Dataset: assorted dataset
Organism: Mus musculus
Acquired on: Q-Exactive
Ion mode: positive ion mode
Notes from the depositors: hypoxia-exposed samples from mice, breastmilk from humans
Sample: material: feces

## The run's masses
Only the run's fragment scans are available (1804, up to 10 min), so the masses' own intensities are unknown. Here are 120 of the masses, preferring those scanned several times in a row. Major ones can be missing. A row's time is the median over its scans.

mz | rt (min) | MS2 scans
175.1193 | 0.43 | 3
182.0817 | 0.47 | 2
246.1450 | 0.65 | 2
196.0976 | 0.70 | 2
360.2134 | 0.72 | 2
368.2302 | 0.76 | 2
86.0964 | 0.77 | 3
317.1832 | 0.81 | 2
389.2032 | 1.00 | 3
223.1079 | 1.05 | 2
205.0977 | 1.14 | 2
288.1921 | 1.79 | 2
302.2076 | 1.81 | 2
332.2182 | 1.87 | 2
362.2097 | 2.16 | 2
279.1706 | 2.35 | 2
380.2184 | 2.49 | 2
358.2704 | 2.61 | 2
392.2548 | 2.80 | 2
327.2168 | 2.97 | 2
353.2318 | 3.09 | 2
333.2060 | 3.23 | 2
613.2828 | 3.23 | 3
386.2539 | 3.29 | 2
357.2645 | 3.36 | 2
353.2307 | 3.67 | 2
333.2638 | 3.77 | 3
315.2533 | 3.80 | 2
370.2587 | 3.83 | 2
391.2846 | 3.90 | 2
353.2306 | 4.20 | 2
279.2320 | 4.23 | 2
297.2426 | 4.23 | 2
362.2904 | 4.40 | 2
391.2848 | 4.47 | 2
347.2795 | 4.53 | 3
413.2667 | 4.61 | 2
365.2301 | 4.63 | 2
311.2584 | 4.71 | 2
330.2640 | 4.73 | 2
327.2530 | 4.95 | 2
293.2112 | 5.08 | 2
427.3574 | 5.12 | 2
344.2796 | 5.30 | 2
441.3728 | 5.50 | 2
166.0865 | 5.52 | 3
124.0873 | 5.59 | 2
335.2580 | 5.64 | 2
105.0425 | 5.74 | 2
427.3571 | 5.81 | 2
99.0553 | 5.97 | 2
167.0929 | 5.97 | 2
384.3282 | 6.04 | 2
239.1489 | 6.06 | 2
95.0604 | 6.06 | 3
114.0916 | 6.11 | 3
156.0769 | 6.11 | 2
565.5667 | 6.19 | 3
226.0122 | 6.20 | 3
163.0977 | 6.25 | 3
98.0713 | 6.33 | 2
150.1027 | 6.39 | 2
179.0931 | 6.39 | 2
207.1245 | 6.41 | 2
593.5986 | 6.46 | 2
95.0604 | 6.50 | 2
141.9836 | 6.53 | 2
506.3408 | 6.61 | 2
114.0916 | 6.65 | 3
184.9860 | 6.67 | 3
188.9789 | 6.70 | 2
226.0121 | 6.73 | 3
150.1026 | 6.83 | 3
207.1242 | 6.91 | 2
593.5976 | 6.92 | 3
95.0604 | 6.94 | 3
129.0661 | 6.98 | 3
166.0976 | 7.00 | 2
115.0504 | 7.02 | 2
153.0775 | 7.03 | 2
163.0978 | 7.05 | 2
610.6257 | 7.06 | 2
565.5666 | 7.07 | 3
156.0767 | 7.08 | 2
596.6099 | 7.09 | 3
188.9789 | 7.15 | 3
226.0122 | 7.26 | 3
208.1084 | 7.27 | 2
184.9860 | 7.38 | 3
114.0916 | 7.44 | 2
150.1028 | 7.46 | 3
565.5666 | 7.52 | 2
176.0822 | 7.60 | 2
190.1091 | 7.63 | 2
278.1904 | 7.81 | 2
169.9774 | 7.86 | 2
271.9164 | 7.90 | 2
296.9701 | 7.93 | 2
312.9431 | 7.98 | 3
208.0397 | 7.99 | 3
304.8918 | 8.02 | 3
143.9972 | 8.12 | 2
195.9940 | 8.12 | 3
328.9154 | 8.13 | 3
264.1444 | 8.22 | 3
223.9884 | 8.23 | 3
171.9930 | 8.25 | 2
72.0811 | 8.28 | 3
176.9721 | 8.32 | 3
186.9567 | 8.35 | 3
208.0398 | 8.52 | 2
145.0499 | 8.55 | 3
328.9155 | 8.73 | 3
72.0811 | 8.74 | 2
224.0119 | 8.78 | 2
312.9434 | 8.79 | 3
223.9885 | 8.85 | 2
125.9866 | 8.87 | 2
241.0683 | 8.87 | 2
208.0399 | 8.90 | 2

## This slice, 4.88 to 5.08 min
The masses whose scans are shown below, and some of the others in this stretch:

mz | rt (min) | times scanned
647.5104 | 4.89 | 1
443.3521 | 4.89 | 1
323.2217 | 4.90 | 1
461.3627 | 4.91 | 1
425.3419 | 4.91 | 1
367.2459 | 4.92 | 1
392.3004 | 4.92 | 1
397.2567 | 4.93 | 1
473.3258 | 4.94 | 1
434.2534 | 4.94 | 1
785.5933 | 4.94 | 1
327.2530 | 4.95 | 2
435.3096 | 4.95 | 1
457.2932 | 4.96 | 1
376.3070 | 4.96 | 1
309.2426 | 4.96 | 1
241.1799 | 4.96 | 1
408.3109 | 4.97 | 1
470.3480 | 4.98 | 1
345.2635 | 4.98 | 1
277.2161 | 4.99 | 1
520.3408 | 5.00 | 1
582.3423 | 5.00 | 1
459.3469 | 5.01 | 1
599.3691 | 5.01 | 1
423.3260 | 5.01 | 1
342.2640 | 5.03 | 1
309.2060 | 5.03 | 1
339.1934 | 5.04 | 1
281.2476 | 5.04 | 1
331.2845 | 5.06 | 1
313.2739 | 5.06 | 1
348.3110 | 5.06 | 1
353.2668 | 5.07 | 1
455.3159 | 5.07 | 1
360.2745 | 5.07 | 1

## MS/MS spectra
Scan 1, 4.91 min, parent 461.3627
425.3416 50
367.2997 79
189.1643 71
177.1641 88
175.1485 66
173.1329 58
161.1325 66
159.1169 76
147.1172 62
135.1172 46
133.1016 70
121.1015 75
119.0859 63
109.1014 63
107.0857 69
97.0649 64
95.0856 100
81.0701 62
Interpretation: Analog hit: Panaxatriol | CC1(C)CCCC(C)(C2CCC3(C)C2C(O)CC2C4(C)CCC(O)C(C)(C)C4C(O)CC23C)O1 | [M+H-H2O]+ | delta +1.9793 | +O -CH2. Ion formula C29H49O4+. Treat the relationship as a lead only.
Assigned peaks:
81.0701: C6H9+
95.0856: C7H11+
97.0649: C6H9O+
107.0857: C8H11+
109.1014: C8H13+
119.0859: C9H11+
133.1016: C10H13+
135.1172: C10H15+
147.1172: C11H15+
159.1169: C12H15+
161.1325: C12H17+
173.1329: C13H17+
175.1485: C13H19+
177.1641: C13H21+
189.1643: C14H21+
425.3416: C29H45O2+ (loss of 2 H2O)

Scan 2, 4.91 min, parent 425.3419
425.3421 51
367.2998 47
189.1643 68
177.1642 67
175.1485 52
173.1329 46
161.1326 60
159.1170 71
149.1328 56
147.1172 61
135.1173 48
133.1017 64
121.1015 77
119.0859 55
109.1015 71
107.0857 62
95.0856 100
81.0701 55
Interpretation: Ion formula C29H45O2+; adduct and structure open.
Assigned peaks:
81.0701: C6H9+
95.0856: C7H11+
107.0857: C8H11+
109.1015: C8H13+
119.0859: C9H11+
133.1017: C10H13+
135.1173: C10H15+
147.1172: C11H15+
149.1328: C11H17+
159.1170: C12H15+
161.1326: C12H17+
173.1329: C13H17+
175.1485: C13H19+
177.1642: C13H21+
189.1643: C14H21+
367.2998: C26H39O+ (loss of C3H6O)
425.3421: C29H45O2+ precursor

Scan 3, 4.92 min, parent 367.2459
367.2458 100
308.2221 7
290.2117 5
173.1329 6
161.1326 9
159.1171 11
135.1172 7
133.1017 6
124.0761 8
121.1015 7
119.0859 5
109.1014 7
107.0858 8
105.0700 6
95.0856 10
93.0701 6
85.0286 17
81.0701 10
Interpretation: Ion formula probably C19H36NaO5+. A better scan would help confirm this.
Assigned peaks:
81.0701: C6H9+
85.0286: C4H5O2+
93.0701: C7H9+
95.0856: C7H11+
105.0700: C8H9+
107.0858: C8H11+
109.1014: C8H13+
119.0859: C9H11+
133.1017: C10H13+
135.1172: C10H15+
159.1171: C12H15+
161.1326: C12H17+
173.1329: C13H17+
367.2458: C19H36NaO5+ precursor
Structure candidates for C19H36O5 [M+Na]+, most likely first:
bempedoic acid, CC(C)(CCCCCC(O)CCCCCC(C)(C)C(=O)O)C(=O)O 0.18
other 0.82

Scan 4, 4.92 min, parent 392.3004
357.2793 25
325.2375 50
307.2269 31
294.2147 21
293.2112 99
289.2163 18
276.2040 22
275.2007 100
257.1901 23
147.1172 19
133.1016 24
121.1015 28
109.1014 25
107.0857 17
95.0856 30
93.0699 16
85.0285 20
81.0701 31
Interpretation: C20H42NO6+; most likely C20H38O6 as [M+NH4]+. No structure assigned.
Assigned peaks:
81.0701: C6H9+
85.0285: C4H5O2+
93.0699: C7H9+
95.0856: C7H11+
107.0857: C8H11+
109.1014: C8H13+
133.1016: C10H13+
147.1172: C11H15+
275.2007: C18H27O2+
289.2163: C19H29O2+
293.2112: C18H29O3+
307.2269: C19H31O3+
325.2375: C19H33O4+
Structure candidates for C20H38O6 [M+NH4]+, most likely first:
Dimethyl (+/-)-phloionate, COC(=O)CCCCCCCC(O)C(O)CCCCCCCC(=O)OC 0.20
other 0.80

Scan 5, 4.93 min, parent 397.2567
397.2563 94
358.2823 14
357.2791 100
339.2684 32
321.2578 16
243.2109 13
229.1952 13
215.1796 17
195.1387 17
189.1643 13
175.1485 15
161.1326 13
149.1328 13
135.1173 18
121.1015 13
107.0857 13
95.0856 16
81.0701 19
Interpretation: Elutes with scan 4, and the two masses fit one molecule, C20H38O6, as [M+NH4]+ there and [M+Na]+ here. That would make the ion C20H38NaO6+.
Assigned peaks:
81.0701: C6H9+
95.0856: C7H11+
107.0857: C8H11+
135.1173: C10H15+
149.1328: C11H17+
161.1326: C12H17+
175.1485: C13H19+
189.1643: C14H21+
195.1387: C12H19O2+
215.1796: C16H23+
229.1952: C17H25+
243.2109: C18H27+
397.2563: C20H38NaO6+ precursor

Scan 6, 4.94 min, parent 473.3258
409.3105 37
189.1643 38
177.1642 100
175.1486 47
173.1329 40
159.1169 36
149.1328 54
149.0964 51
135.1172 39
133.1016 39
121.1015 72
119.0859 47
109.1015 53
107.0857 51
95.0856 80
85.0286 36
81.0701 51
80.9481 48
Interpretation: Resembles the [M+H]+ spectrum of Enoxolone (CC1(C(=O)O)CCC2(C)CCC3(C)C(=C2C1)CC(=O)C1C2(C)CCC(O)C(C)(C)C2CCC13C, m/z 471.3469); the precursor differs by +O -CH2. Ion C29H45O5+, neutral C29H44O5. The formula is firmer than the structure.
Assigned peaks:
81.0701: C6H9+
85.0286: C4H5O2+
95.0856: C7H11+
107.0857: C8H11+
109.1015: C8H13+
119.0859: C9H11+
133.1016: C10H13+
135.1172: C10H15+
149.0964: C10H13O+
149.1328: C11H17+
159.1169: C12H15+
173.1329: C13H17+
175.1486: C13H19+
177.1642: C13H21+
189.1643: C14H21+
409.3105: C28H41O2+ (loss of CH2O2 + H2O)

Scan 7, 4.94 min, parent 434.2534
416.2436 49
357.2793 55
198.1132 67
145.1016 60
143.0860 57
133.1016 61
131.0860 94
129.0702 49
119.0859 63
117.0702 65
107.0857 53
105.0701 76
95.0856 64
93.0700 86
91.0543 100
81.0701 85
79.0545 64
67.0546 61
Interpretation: C24H36NO6+; most likely C24H35NO6 as [M+H]+. No structure assigned.
Assigned peaks:
67.0546: C5H7+
79.0545: C6H7+
81.0701: C6H9+
91.0543: C7H7+
93.0700: C7H9+
95.0856: C7H11+
105.0701: C8H9+
107.0857: C8H11+
117.0702: C9H9+
119.0859: C9H11+
129.0702: C10H9+
131.0860: C10H11+
133.1016: C10H13+
143.0860: C11H11+
145.1016: C11H13+
198.1132: C10H16NO3+
416.2436: C24H34NO5+ (loss of H2O)

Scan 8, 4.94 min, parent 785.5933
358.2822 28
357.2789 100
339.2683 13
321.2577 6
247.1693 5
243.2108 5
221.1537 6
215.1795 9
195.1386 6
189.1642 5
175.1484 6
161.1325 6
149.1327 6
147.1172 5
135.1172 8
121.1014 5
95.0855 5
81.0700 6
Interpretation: Ion formula C48H81O8+; adduct and structure open.
Assigned peaks:
81.0700: C6H9+
95.0855: C7H11+
135.1172: C10H15+
147.1172: C11H15+
149.1327: C11H17+
161.1325: C12H17+
175.1484: C13H19+
189.1642: C14H21+
195.1386: C12H19O2+
215.1795: C16H23+
221.1537: C14H21O2+
243.2108: C18H27+
247.1693: C16H23O2+
321.2577: C24H33+
339.2683: C24H35O+
357.2789: C24H37O2+

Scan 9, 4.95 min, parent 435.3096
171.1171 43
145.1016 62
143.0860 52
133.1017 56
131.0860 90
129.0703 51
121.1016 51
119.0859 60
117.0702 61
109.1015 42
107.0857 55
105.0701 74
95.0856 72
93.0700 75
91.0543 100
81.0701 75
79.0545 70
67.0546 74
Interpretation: By mass alone: 171.1171 C13H15+, 145.1016 C11H13+, 143.0860 C11H11+, 133.1017 C10H13+, 131.0860 C10H11+, 129.0703 C10H9+, 119.0859 C9H11+, 117.0702 C9H9+, 109.1015 C8H13+, 107.0857 C8H11+, 105.0701 C8H9+, 95.0856 C7H11+, 93.0700 C7H9+, 91.0543 C7H7+, 81.0701 C6H9+, 79.0545 C6H7+, 67.0546 C5H7+. Often a marker: 91.0543 (benzyl or tropylium); isomers are possible.

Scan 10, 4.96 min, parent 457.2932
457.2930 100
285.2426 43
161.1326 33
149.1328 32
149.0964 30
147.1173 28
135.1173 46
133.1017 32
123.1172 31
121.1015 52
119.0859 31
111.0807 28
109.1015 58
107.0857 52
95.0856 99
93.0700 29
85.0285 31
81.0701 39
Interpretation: C26H42NaO5+; most likely C26H42O5 as [M+Na]+. No structure assigned. A better scan would help confirm this.
Assigned peaks:
81.0701: C6H9+
85.0285: C4H5O2+
93.0700: C7H9+
95.0856: C7H11+
107.0857: C8H11+
109.1015: C8H13+
111.0807: C7H11O+
119.0859: C9H11+
123.1172: C9H15+
133.1017: C10H13+
135.1173: C10H15+
147.1173: C11H15+
149.0964: C10H13O+
149.1328: C11H17+
161.1326: C12H17+
285.2426: C17H33O3+ (loss of C9H9NaO2)
457.2930: C26H42NaO5+ precursor

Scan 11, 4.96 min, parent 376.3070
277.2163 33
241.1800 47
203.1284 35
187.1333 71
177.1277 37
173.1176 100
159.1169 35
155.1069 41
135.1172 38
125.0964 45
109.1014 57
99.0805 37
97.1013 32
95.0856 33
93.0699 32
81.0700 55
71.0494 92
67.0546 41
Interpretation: C20H42NO5+; most likely C20H38O5 as [M+NH4]+. No structure assigned.
Assigned peaks:
67.0546: C5H7+
71.0494: C4H7O+
81.0700: C6H9+
93.0699: C7H9+
95.0856: C7H11+
97.1013: C7H13+
99.0805: C6H11O+
109.1014: C8H13+
125.0964: C8H13O+
135.1172: C10H15+
155.1069: C9H15O2+
159.1169: C12H15+
173.1176: C9H17O3+
177.1277: C12H17O+
187.1333: C10H19O3+ (loss of C10H23NO2)
203.1284: C10H19O4+ (loss of C10H23NO)
277.2163: C18H29O2+

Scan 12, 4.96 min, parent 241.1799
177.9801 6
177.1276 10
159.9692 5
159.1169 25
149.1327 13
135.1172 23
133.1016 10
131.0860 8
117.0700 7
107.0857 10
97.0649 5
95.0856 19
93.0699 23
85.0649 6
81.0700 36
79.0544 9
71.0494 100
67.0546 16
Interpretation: Ion formula C14H25O3+; adduct and structure open.
Assigned peaks:
67.0546: C5H7+ (loss of C9H18O3)
71.0494: C4H7O+ (loss of C10H18O2)
79.0544: C6H7+ (loss of C8H18O3)
81.0700: C6H9+ (loss of C8H16O3)
85.0649: C5H9O+ (loss of C9H16O2)
93.0699: C7H9+ (loss of C7H16O3)
95.0856: C7H11+ (loss of C7H14O3)
97.0649: C6H9O+ (loss of C8H16O2)
107.0857: C8H11+ (loss of C6H14O3)
117.0700: C9H9+
131.0860: C10H11+
135.1172: C10H15+ (loss of C4H10O3)
149.1327: C11H17+ (loss of C3H8O3)
159.1169: C12H15+
177.1276: C12H17O+

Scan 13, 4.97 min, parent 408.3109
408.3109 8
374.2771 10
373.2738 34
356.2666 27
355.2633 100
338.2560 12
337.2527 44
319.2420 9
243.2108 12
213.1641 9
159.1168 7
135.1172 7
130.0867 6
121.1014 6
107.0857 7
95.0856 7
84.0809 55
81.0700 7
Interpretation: Ion formula C24H42NO4+; adduct and structure open. Class: Steroids and steroid derivatives.
Assigned peaks:
81.0700: C6H9+
95.0856: C7H11+
107.0857: C8H11+
135.1172: C10H15+
159.1168: C12H15+
213.1641: C16H21+
243.2108: C18H27+ (loss of C6H15NO4)
319.2420: C24H31+
337.2527: C24H33O+
355.2633: C24H35O2+ (loss of 2 H2O + NH3)
373.2738: C24H37O3+ (loss of H2O + NH3)
408.3109: C24H42NO4+ precursor

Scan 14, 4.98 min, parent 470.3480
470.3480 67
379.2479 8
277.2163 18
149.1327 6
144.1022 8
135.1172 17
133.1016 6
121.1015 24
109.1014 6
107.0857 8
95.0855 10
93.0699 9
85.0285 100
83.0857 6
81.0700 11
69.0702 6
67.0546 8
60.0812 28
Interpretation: CAR 19:2;O2, C26H47NO6, [M+H]+; acylcarnitine by its class-specific fragments.
Assigned peaks:
60.0812: C3H10N+
67.0546: C5H7+
69.0702: C5H9+
81.0700: C6H9+
83.0857: C6H11+
85.0285: C4H5O2+
93.0699: C7H9+
95.0855: C7H11+
107.0857: C8H11+
109.1014: C8H13+
133.1016: C10H13+
135.1172: C10H15+
144.1022: C7H14NO2+
149.1327: C11H17+
277.2163: C18H29O2+ (loss of C8H19NO4)
470.3480: C26H48NO6+ precursor

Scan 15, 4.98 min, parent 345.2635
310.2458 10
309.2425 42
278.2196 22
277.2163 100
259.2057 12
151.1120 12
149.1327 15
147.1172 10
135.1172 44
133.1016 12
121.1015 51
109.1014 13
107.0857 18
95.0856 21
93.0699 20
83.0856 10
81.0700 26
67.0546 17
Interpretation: Tentatively the lipid FA 18:1;O3 methyl ester (C19H36O5, [M+H]+).
Assigned peaks:
67.0546: C5H7+
81.0700: C6H9+
83.0856: C6H11+
93.0699: C7H9+
95.0856: C7H11+
107.0857: C8H11+
109.1014: C8H13+
133.1016: C10H13+
135.1172: C10H15+
147.1172: C11H15+
149.1327: C11H17+
151.1120: C10H15O+
259.2057: C18H27O+
277.2163: C18H29O2+
309.2425: C19H33O3+ (loss of 2 H2O)

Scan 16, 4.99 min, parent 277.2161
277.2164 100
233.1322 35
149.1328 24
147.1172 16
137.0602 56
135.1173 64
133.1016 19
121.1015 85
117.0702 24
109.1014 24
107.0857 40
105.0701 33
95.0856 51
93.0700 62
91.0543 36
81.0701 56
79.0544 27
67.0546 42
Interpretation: Ion formula C18H29O2+; adduct and structure open.
Assigned peaks:
67.0546: C5H7+
79.0544: C6H7+ (loss of C12H22O2)
81.0701: C6H9+ (loss of C12H20O2)
91.0543: C7H7+ (loss of C11H22O2)
93.0700: C7H9+ (loss of C11H20O2)
95.0856: C7H11+ (loss of C11H18O2)
105.0701: C8H9+ (loss of C10H20O2)
107.0857: C8H11+ (loss of C10H18O2)
109.1014: C8H13+ (loss of C10H16O2)
117.0702: C9H9+ (loss of C9H20O2)
133.1016: C10H13+ (loss of C8H16O2)
135.1173: C10H15+ (loss of C8H14O2)
137.0602: C8H9O2+ (loss of C10H20)
147.1172: C11H15+ (loss of C7H14O2)
149.1328: C11H17+ (loss of C7H12O2)
277.2164: C18H29O2+ precursor

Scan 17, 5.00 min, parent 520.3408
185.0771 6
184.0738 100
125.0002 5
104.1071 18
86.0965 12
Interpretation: Level 3: LPC 18:2 | C26H50NO7P | [M+H]+.
Assigned peaks:
86.0965: C5H12N+
104.1071: C5H14NO+
125.0002: C2H6O4P+
184.0738: C5H15NO4P+

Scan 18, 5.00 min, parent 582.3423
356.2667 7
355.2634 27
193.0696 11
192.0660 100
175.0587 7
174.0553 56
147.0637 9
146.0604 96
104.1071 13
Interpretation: C34H48NO7+; most likely C34H47NO7 as [M+H]+. No structure assigned.
Assigned peaks:
104.1071: C5H14NO+
146.0604: C9H8NO+
174.0553: C10H8NO2+
192.0660: C10H10NO3+
355.2634: C24H35O2+
Structure candidates for C34H47NO7 [M+H]+, most likely first:
CC(CCC(=O)O)C1CCC2C3C(O)CC4CC(OC(=O)CC5C(=O)Nc6ccccc65)CCC4(C)C3CC(O)C12C (in silico) 0.17
other 0.83

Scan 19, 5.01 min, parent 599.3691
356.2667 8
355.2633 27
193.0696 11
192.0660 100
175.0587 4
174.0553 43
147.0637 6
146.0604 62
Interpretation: Elutes with scan 18, and together they fit one molecule, C34H47NO7, as [M+H]+ there and [M+NH4]+ here. So this ion is probably C34H51N2O7+.
Assigned peaks:
146.0604: C9H8NO+
174.0553: C10H8NO2+
192.0660: C10H10NO3+
355.2633: C24H35O2+
Structure candidates for C34H47NO7 [M+NH4]+, most likely first:
CC(CCC(=O)O)C1CCC2C3C(O)CC4CC(OC(=O)CC5C(=O)Nc6ccccc65)CCC4(C)C3CC(O)C12C (in silico) 0.15
other 0.85

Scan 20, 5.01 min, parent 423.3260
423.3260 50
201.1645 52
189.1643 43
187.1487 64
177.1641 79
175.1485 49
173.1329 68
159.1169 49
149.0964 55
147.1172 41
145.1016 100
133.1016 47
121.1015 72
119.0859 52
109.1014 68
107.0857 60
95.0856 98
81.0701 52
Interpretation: Ion formula C29H43O2+; adduct and structure open.
Assigned peaks:
81.0701: C6H9+
95.0856: C7H11+
107.0857: C8H11+
109.1014: C8H13+
119.0859: C9H11+
133.1016: C10H13+
145.1016: C11H13+
147.1172: C11H15+
149.0964: C10H13O+
159.1169: C12H15+
173.1329: C13H17+
175.1485: C13H19+
177.1641: C13H21+
187.1487: C14H19+
189.1643: C14H21+
201.1645: C15H21+
423.3260: C29H43O2+ precursor

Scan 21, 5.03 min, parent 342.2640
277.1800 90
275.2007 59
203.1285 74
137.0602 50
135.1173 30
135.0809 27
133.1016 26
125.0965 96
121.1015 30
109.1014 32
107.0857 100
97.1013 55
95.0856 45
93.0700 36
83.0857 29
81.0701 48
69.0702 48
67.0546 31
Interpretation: Ion formula C19H36NO4+; adduct and structure open.
Assigned peaks:
67.0546: C5H7+
69.0702: C5H9+
81.0701: C6H9+
83.0857: C6H11+
93.0700: C7H9+
95.0856: C7H11+
97.1013: C7H13+
107.0857: C8H11+
109.1014: C8H13+
125.0965: C8H13O+
133.1016: C10H13+
135.0809: C9H11O+
135.1173: C10H15+
137.0602: C8H9O2+
203.1285: C10H19O4+ (loss of C9H17N)
275.2007: C18H27O2+

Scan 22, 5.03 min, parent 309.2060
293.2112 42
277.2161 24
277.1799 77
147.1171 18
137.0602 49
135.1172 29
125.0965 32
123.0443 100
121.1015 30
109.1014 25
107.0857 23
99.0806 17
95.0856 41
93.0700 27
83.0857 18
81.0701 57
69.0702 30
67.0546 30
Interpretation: Ion formula C18H29O4+; adduct and structure open.
Assigned peaks:
67.0546: C5H7+
69.0702: C5H9+
81.0701: C6H9+
83.0857: C6H11+
93.0700: C7H9+
95.0856: C7H11+
99.0806: C6H11O+
107.0857: C8H11+
109.1014: C8H13+
123.0443: C7H7O2+ (loss of C11H22O2)
125.0965: C8H13O+ (loss of C10H16O3)
135.1172: C10H15+ (loss of C8H14O4)
137.0602: C8H9O2+ (loss of C10H20O2)
147.1171: C11H15+ (loss of C7H14O4)
277.1799: C17H25O3+ (loss of CH4O)

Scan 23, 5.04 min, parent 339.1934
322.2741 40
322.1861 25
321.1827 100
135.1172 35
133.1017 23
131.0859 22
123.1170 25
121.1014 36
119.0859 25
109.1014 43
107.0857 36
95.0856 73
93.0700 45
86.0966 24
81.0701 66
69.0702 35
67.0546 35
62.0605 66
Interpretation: Mass differences fit H2O to 321.1827. By mass alone: 135.1172 C10H15+, 133.1017 C10H13+, 131.0859 C10H11+, 123.1170 C9H15+, 119.0859 C9H11+, 109.1014 C8H13+, 107.0857 C8H11+, 95.0856 C7H11+, 93.0700 C7H9+, 86.0966 C5H12N+, 81.0701 C6H9+, 69.0702 C5H9+, 67.0546 C5H7+, 62.0605 C2H8NO+. Often a marker: 86.0966 (leucine or isoleucine immonium); isomers are possible.

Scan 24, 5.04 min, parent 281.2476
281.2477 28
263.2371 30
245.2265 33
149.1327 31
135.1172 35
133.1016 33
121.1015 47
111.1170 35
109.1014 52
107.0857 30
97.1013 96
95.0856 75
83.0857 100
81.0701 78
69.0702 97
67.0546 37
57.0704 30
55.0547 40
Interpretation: Ion formula C18H33O2+; adduct and structure open.
Assigned peaks:
55.0547: C4H7+
57.0704: C4H9+
67.0546: C5H7+
69.0702: C5H9+
81.0701: C6H9+
83.0857: C6H11+ (loss of C12H22O2)
95.0856: C7H11+ (loss of C11H22O2)
97.1013: C7H13+ (loss of C11H20O2)
107.0857: C8H11+ (loss of C10H22O2)
109.1014: C8H13+ (loss of C10H20O2)
111.1170: C8H15+ (loss of C10H18O2)
133.1016: C10H13+
135.1172: C10H15+ (loss of C8H18O2)
149.1327: C11H17+ (loss of C7H16O2)
245.2265: C18H29+ (loss of 2 H2O)
263.2371: C18H31O+ (loss of H2O)
281.2477: C18H33O2+ precursor

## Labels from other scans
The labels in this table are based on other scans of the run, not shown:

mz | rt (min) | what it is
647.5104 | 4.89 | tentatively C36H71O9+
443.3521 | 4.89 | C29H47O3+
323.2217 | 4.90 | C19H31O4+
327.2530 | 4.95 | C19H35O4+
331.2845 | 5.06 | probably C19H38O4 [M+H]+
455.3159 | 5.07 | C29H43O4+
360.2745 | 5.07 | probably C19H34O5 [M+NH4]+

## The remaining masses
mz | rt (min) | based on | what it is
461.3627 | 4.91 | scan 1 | C29H49O4+
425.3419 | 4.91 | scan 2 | C29H45O2+
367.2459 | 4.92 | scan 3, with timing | probably [M+Na]+ of the molecule that gives 345.2635 (tentatively FA 18:1;O3 methyl ester)
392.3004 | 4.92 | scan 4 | probably C20H38O6 [M+NH4]+
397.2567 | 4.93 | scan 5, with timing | probably [M+Na]+ of the molecule that gives 392.3004 (C20H38O6)
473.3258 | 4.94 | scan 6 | probably C29H44O5 [M+H]+
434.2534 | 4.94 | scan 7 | probably C24H35NO6 [M+H]+
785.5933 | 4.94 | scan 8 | C48H81O8+
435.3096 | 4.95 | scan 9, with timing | probably [M+H]+ of the molecule that gives 457.2932 (C26H42O5)
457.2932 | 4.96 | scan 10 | probably C26H42O5 [M+Na]+
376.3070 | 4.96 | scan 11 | probably C20H38O5 [M+NH4]+
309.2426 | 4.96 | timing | probably [M+H-2H2O]+ of the molecule that gives 345.2635 (tentatively FA 18:1;O3 methyl ester)
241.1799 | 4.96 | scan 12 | C14H25O3+
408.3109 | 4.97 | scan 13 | C24H42NO4+
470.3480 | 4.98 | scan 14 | CAR 19:2;O2, C26H47NO6 [M+H]+
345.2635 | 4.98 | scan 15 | tentatively FA 18:1;O3 methyl ester, C19H36O5 [M+H]+
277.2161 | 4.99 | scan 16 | C18H29O2+
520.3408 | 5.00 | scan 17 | LPC 18:2, C26H50NO7P [M+H]+
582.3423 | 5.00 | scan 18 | probably C34H47NO7 [M+H]+
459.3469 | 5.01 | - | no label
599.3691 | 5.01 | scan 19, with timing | probably [M+NH4]+ of the molecule that gives 582.3423 (C34H47NO7)
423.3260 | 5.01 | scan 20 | C29H43O2+
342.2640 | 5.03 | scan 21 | C19H36NO4+
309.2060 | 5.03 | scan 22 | C18H29O4+
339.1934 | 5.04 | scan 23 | no label
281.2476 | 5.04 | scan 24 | C18H33O2+
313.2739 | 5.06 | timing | probably [M+H-H2O]+ of the molecule that gives 331.2845 (C19H38O4)
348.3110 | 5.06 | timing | probably [M+NH4]+ of the molecule that gives 331.2845 (C19H38O4)
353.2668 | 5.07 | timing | probably [M+Na]+ of the molecule that gives 331.2845 (C19H38O4)

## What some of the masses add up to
- At 4.92 min, 2 masses probably come from one molecule, C20H38O6: 392.3004 [M+NH4]+ and 397.2567 [M+Na]+.
- At 4.96 min, 2 masses probably come from one molecule, C26H42O5: 457.2932 [M+Na]+ and 435.3096 [M+H]+.
- At 4.98 min, 3 masses probably come from one molecule, tentatively FA 18:1;O3 methyl ester (C19H36O5): 345.2635 [M+H]+, 367.2459 [M+Na]+ and 309.2426 [M+H-2H2O]+.
- At 5.00 min, 2 masses probably come from one molecule, C34H47NO7: 582.3423 [M+H]+ and 599.3691 [M+NH4]+.
- At 5.06 min, 4 masses probably come from one molecule, C19H38O4: 331.2845 [M+H]+, 353.2668 [M+Na]+, 348.3110 [M+NH4]+ and 313.2739 [M+H-H2O]+.